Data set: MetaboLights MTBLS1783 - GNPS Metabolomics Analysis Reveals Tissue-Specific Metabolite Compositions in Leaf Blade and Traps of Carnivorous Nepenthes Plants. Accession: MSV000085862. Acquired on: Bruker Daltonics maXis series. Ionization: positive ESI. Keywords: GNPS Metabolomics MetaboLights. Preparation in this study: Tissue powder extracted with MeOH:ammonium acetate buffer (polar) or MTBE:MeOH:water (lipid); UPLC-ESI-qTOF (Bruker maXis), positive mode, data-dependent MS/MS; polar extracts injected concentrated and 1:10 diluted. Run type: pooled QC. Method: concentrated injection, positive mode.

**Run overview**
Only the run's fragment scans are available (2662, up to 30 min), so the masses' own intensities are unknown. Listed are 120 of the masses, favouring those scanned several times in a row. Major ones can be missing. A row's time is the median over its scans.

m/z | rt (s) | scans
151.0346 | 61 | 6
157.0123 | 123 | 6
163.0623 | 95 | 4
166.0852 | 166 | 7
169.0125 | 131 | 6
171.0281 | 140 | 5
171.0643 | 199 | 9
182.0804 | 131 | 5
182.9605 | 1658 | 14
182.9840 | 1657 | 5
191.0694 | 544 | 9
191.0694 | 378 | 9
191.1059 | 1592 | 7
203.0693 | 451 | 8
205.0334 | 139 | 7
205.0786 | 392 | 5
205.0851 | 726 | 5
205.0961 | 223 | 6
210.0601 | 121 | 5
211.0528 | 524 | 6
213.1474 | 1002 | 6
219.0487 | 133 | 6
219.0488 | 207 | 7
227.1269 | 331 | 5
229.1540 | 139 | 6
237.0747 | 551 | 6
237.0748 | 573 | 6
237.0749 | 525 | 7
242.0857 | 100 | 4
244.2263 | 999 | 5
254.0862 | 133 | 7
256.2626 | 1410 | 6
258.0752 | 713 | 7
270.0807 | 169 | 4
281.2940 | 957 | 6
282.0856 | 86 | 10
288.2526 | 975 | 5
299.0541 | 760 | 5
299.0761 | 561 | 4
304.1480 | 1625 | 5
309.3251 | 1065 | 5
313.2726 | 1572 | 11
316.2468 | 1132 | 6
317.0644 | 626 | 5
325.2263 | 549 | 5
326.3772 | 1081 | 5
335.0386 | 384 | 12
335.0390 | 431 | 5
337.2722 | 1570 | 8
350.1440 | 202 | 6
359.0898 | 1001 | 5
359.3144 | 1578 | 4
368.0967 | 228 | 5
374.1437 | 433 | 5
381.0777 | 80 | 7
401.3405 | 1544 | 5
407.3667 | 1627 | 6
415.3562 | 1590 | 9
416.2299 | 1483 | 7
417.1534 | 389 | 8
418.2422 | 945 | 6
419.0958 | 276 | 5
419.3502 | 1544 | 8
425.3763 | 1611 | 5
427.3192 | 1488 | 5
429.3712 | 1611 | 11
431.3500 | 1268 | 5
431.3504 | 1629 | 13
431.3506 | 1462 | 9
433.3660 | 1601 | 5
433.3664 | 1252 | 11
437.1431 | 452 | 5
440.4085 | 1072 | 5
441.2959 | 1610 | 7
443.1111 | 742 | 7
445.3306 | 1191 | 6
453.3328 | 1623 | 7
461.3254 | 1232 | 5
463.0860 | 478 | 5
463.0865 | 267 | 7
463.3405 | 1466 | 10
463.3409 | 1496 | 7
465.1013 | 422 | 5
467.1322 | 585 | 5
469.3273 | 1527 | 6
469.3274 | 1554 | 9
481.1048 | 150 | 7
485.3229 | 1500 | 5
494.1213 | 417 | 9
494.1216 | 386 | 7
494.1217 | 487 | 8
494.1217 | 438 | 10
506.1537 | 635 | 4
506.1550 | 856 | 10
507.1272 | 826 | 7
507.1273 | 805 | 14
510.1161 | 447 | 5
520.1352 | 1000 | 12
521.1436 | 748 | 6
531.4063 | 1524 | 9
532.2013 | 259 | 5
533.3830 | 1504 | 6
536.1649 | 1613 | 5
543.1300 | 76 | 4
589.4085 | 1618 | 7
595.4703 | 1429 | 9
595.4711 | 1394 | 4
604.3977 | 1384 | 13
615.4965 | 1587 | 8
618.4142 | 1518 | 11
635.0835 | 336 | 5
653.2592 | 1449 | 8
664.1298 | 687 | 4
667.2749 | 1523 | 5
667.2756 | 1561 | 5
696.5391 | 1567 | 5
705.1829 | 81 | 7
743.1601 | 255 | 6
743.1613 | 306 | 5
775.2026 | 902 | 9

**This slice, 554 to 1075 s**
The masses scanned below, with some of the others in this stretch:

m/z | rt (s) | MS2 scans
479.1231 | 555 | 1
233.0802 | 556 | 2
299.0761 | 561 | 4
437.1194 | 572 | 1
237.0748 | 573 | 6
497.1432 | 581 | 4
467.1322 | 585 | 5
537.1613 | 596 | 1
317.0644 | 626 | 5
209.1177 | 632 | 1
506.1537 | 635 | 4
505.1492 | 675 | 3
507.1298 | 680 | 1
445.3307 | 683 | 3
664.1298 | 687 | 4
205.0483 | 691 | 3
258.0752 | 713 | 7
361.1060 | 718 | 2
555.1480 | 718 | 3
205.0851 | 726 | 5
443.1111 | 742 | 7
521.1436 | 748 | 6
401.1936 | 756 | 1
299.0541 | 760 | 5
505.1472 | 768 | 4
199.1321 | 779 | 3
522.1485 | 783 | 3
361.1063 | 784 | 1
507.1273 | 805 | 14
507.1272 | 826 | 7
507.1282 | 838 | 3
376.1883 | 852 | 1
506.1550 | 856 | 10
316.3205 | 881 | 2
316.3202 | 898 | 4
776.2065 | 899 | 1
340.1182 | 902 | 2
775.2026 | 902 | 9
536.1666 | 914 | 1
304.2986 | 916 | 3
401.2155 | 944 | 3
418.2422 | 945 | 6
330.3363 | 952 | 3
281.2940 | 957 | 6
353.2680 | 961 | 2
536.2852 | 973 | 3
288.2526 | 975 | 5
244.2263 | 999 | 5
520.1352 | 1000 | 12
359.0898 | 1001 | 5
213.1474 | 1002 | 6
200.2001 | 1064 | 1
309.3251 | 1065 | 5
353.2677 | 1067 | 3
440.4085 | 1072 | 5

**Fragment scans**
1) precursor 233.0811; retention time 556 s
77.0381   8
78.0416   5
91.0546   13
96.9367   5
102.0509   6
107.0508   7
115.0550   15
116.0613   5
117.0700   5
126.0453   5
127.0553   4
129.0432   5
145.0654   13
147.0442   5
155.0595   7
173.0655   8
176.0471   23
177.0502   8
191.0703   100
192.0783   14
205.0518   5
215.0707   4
C13H13O4+; most likely C13H12O4 as [M+H]+. No structure assigned. This scan alone may not settle the call. Confidence 0.86.
Peaks: 77.0381 C6H5+; 91.0546 C7H7+; 115.0550 C9H7+; 117.0700 C9H9+; 145.0654 C10H9O+ (C3H4O3 lost); 147.0442 C9H7O2+ (C4H6O2 lost); 176.0471 C10H8O3+•; 191.0703 C11H11O3+ (C2H2O lost); 192.0783 C11H12O3+•; 215.0707 C13H11O3+ (H2O lost)

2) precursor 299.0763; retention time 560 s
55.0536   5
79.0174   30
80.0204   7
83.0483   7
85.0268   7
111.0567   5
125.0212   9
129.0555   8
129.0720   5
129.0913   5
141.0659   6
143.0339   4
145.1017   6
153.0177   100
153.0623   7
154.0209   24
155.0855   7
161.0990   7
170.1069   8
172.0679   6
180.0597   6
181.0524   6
C13H15O8+; most likely C13H14O8 as [M+H]+. No structure assigned. This scan alone may not settle the call. Confidence 0.74.
Peaks: 55.0536 C4H7+; 79.0174 C5H3O+; 83.0483 C5H7O+; 143.0339 C6H7O4+; 153.0177 C7H5O4+

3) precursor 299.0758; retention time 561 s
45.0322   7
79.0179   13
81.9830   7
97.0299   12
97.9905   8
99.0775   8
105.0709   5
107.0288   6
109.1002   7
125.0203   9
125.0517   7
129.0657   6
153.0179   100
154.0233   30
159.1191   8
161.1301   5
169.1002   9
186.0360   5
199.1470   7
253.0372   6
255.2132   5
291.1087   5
Best ion formula, uncertain: C13H15O8+. Confidence 0.56.
Peaks: 79.0179 C5H3O+; 153.0179 C7H5O4+

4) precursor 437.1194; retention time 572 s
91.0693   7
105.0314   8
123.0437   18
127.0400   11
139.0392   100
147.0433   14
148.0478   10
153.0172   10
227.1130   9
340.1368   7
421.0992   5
C24H21O8+; most likely C24H20O8 as [M+H]+. No structure assigned. Confidence 0.94. Likely class: Flavonoids.
Peaks: 123.0437 C7H7O2+; 139.0392 C7H7O3+; 147.0433 C9H7O2+; 153.0172 C7H5O4+
Possible structures for C24H20O8 [M+H]+ (probability): 20% O=C(C=Cc1ccc(O)cc1)OC1Cc2c(O)cc(O)cc2OC1c1ccc(O)c(O)c1 (in silico); 80% none of these

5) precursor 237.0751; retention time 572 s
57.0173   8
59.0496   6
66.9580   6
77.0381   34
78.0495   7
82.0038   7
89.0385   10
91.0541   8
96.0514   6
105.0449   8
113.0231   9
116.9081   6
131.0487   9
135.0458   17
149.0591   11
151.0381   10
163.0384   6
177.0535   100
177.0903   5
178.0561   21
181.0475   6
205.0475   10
C12H13O5+; most likely C12H12O5 as [M+H]+. No structure assigned. Confidence 0.92.
Peaks: 59.0496 C3H7O+; 77.0381 C6H5+; 89.0385 C7H5+; 91.0541 C7H7+; 113.0231 C5H5O3+; 131.0487 C9H7O+; 149.0591 C9H9O2+ (C3H4O3 lost); 151.0381 C8H7O3+ (C4H6O2 lost); 163.0384 C9H7O3+ (C3H6O2 lost); 177.0535 C10H9O3+ (C2H4O2 lost)

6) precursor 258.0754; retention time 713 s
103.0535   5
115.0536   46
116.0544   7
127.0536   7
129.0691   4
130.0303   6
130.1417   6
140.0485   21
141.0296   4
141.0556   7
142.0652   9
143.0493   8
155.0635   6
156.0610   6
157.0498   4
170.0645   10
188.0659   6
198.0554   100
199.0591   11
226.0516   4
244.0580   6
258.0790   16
C14H12NO4+; most likely C14H11NO4 as [M+H]+. No structure assigned. Confidence 0.96.
Peaks: 103.0535 C8H7+; 115.0536 C9H7+; 127.0536 C10H7+; 129.0691 C10H9+; 140.0485 C10H6N+; 142.0652 C10H8N+; 143.0493 C10H7O+; 198.0554 C12H8NO2+ (C2H4O2 lost)

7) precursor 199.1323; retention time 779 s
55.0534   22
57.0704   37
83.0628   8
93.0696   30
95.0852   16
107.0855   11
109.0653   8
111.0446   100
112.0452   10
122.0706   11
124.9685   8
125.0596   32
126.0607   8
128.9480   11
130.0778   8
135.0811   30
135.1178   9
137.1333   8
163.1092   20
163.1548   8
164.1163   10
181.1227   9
C11H19O3+; most likely C11H18O3 as [M+H]+. No structure assigned. Confidence 0.94.
Peaks: 55.0534 C4H7+; 57.0704 C4H9+; 93.0696 C7H9+; 95.0852 C7H11+; 107.0855 C8H11+ (C3H8O3 lost); 109.0653 C7H9O+ (C4H10O2 lost); 111.0446 C6H7O2+ (C5H12O lost); 125.0596 C7H9O2+ (C4H10O lost); 135.0811 C9H11O+; 181.1227 C11H17O2+ (H2O lost)

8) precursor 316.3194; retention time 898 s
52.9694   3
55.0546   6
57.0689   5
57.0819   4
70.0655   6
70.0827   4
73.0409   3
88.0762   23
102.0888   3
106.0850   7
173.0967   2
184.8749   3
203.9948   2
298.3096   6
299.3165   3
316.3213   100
C19H42NO2+; most likely C19H41NO2 as [M+H]+. No structure assigned. Confidence 0.95.
Peaks: 55.0546 C4H7+; 57.0689 C4H9+; 70.0655 C4H8N+; 88.0762 C4H10NO+; 298.3096 C19H40NO+ (H2O lost); 316.3213 C19H42NO2+ precursor
Possible structures (probability): 44% 2-[2-hydroxyethyl(pentadecyl)amino]ethanol, CCCCCCCCCCCCCCCN(CCO)CCO as [M+H]+; 8% FA 19:0, CCCCCCCCCCCCCCCCCCC(=O)O as [M+NH4]+; 5% Methyl stearate, CCCCCCCCCCCCCCCCCC(=O)OC as [M+NH4]+; 43% none of these

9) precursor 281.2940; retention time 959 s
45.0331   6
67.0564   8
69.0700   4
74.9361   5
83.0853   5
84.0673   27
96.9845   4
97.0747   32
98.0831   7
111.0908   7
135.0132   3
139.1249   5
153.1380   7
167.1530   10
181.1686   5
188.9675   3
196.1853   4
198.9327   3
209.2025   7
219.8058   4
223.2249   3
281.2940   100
Ion formula C18H37N2+; adduct and structure open. This scan alone may not settle the call.

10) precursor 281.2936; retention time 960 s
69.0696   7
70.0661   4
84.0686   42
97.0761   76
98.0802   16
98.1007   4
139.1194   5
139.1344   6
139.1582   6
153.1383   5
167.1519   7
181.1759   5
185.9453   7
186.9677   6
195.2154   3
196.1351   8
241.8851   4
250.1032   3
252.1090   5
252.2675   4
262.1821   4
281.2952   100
Best ion formula, uncertain: C18H37N2+. This scan alone may not settle the call. Confidence 0.53.
Peaks: 69.0696 C5H9+; 97.0761 C5H9N2+; 153.1383 C9H17N2+; 252.2675 C17H34N+ (CH3N lost); 281.2952 C18H37N2+ precursor

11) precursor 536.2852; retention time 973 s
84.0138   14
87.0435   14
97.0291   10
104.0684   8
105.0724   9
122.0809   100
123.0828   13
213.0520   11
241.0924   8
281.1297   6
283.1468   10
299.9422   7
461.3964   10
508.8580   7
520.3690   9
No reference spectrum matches. Formula: undetermined. By mass alone: 122.0809 C4H12NO3+, 87.0435 C4H7O2+.

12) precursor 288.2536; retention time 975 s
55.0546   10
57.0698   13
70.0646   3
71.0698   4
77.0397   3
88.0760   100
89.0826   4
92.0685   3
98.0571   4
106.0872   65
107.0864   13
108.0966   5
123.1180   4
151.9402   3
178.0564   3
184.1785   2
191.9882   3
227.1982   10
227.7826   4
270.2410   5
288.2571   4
[M+H]+ of C16H33NO3; a weak lead is Lauryl diethanolamide, CCCCCCCCCCCC(=O)N(CCO)CCO or something close to it. This scan alone may not settle the call. Confidence 0.53.
Peaks: 55.0546 C4H7+; 57.0698 C4H9+; 88.0760 C4H10NO+

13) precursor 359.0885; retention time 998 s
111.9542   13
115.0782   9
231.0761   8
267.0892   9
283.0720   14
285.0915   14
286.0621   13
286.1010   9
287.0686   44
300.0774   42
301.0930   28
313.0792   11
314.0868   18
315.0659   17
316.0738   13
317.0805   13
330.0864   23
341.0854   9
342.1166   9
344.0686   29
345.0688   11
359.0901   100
Best ion formula, uncertain: C22H15O5+. This scan alone may not settle the call.

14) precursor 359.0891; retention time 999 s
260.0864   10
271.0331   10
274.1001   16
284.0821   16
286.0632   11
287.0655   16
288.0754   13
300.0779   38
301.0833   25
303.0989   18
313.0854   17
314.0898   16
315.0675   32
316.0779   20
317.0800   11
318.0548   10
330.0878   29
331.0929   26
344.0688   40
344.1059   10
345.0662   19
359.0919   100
Best ion formula, uncertain: C22H15O5+. This scan alone may not settle the call.

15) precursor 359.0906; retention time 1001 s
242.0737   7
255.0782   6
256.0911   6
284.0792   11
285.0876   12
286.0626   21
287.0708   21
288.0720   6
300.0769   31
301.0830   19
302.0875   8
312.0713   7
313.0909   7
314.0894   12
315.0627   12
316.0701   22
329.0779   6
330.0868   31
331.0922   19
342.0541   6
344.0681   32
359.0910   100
Best ion formula, uncertain: C22H15O5+. This scan alone may not settle the call.

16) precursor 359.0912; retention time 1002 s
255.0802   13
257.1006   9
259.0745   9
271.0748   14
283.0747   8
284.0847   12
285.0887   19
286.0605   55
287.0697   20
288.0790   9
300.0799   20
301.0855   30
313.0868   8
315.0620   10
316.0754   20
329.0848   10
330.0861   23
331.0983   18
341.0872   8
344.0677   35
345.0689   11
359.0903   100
Best ion formula, uncertain: C22H15O5+. This scan alone may not settle the call.

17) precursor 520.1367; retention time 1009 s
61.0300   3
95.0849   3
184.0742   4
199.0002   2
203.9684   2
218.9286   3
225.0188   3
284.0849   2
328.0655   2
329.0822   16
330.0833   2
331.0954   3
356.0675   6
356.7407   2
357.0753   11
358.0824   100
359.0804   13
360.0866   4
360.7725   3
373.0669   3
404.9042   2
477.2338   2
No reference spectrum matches. Tentative formulas, best first: C23H26N3O9S+ 0.19.

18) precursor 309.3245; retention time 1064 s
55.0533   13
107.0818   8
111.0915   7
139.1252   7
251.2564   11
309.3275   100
Best ion formula, uncertain: C20H41N2+. This scan alone may not settle the call.

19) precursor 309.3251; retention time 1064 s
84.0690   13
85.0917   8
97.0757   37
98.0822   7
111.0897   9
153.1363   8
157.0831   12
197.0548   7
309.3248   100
Best ion formula, uncertain: C20H41N2+. This scan alone may not settle the call.

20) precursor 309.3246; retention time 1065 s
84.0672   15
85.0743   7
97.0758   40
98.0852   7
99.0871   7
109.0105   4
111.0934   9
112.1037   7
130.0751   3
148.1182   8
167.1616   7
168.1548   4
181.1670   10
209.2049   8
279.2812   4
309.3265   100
Best ion formula, uncertain: C20H41N2+. This scan alone may not settle the call.

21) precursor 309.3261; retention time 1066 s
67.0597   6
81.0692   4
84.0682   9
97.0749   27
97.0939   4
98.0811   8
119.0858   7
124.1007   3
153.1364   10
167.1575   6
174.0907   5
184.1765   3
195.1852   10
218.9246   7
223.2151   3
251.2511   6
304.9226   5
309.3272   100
[M+H]+ of C20H40N2; a weak lead is 2-heptadecyl-4,5-dihydro-1H-imidazole, CCCCCCCCCCCCCCCCCC1=NCCN1 or something close to it.

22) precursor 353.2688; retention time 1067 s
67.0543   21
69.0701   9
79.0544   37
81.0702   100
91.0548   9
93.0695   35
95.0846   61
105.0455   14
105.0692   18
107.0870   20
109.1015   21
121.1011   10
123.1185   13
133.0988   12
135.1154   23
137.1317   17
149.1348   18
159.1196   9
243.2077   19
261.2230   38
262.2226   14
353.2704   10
Best ion formula, uncertain: C21H37O4+. Confidence 0.86.
Peaks: 67.0543 C5H7+; 69.0701 C5H9+; 79.0544 C6H7+; 81.0702 C6H9+; 91.0548 C7H7+; 93.0695 C7H9+; 95.0846 C7H11+; 105.0692 C8H9+; 109.1015 C8H13+; 121.1011 C9H13+; 137.1317 C10H17+; 353.2704 C21H37O4+ precursor

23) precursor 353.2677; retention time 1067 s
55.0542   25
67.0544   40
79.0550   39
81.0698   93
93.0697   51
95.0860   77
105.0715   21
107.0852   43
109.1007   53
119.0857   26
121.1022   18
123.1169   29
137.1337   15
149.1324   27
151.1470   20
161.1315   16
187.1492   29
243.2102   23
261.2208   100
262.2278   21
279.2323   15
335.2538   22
Likely the lipid MG 18:3 (C21H36O4, [M+H]+). Confidence 0.90.
Peaks: 55.0542 C4H7+; 67.0544 C5H7+; 79.0550 C6H7+; 81.0698 C6H9+; 93.0697 C7H9+; 95.0860 C7H11+; 107.0852 C8H11+; 109.1007 C8H13+; 119.0857 C9H11+; 123.1169 C9H15+; 149.1324 C11H17+; 151.1470 C11H19+; 161.1315 C12H17+; 243.2102 C18H27+; 261.2208 C18H29O+ (C3H8O3 lost); 262.2278 C18H30O+•; 279.2323 C18H31O2+ (C3H6O2 lost)

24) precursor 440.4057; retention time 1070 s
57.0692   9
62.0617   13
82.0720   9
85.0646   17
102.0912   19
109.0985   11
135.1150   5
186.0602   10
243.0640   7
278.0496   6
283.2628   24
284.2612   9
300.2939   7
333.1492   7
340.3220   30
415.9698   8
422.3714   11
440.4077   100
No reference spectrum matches. Formula: undetermined. By mass alone: 102.0912 C5H12NO+, 85.0646 C5H9O+, 57.0692 C4H9+.

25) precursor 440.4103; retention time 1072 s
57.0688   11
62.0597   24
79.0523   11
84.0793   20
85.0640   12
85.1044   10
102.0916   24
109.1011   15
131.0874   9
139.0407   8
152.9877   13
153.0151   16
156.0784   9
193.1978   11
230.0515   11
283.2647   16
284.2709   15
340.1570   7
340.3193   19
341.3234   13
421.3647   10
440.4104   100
Best ion formula, uncertain: C27H54NO3+. This scan alone may not settle the call.

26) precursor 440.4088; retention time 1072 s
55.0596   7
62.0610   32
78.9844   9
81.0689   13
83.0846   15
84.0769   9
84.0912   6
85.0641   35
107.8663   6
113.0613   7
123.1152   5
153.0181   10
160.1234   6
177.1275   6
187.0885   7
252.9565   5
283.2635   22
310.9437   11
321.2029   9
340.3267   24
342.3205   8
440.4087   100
Best ion formula, uncertain: C27H54NO3+.

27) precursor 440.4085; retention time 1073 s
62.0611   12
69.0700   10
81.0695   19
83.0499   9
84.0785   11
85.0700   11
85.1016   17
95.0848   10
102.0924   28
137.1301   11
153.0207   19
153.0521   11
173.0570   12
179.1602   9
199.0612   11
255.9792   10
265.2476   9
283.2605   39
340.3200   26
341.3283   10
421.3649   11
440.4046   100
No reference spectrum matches. Formula: undetermined. By mass alone: 95.0848 C7H11+, 85.1016 C6H13+, 81.0695 C6H9+, 69.0700 C5H9+.

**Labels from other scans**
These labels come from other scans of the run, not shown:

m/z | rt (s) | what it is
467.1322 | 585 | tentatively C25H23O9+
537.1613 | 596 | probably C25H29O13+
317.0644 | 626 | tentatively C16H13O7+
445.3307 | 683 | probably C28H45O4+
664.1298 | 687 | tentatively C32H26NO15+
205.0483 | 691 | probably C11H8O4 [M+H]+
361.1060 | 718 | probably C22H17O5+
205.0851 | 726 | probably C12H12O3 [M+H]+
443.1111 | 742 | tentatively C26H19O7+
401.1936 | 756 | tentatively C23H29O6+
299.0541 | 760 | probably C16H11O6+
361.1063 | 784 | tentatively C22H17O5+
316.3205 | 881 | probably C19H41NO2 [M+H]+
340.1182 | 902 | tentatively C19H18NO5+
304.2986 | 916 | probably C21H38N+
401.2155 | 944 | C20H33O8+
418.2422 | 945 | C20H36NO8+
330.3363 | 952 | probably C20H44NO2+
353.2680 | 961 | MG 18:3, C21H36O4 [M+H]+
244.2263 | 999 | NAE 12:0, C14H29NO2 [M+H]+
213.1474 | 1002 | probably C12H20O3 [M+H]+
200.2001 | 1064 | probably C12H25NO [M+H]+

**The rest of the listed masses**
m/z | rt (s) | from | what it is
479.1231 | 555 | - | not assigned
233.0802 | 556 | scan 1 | probably C13H12O4 [M+H]+
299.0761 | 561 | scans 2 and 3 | probably C13H14O8 [M+H]+
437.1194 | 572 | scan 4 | probably C24H20O8 [M+H]+
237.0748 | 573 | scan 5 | probably C12H12O5 [M+H]+
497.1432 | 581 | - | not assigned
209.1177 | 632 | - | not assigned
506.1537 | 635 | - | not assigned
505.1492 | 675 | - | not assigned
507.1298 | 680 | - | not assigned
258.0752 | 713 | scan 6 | probably C14H11NO4 [M+H]+
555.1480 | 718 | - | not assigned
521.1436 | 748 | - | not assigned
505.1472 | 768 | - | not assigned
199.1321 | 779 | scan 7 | probably C11H18O3 [M+H]+
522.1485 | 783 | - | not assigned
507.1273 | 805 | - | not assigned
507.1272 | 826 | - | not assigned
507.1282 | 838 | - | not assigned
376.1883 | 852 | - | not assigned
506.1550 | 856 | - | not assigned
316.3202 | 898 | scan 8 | probably C19H41NO2 [M+H]+
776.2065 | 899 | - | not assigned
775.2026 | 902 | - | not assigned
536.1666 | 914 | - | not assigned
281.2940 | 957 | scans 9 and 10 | probably C18H37N2+
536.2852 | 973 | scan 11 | not assigned
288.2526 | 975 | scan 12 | tentatively Lauryl diethanolamide or an isomer, C16H33NO3 [M+H]+, usually a lab contaminant
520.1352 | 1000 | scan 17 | not assigned
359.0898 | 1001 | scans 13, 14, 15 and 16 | tentatively C22H15O5+
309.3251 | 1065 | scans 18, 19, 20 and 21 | tentatively 2-heptadecyl-4,5-dihydro-1H-imidazole or an isomer, C20H40N2 [M+H]+, usually a lab contaminant
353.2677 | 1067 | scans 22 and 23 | likely MG 18:3, C21H36O4 [M+H]+
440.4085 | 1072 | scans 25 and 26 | tentatively C27H54NO3+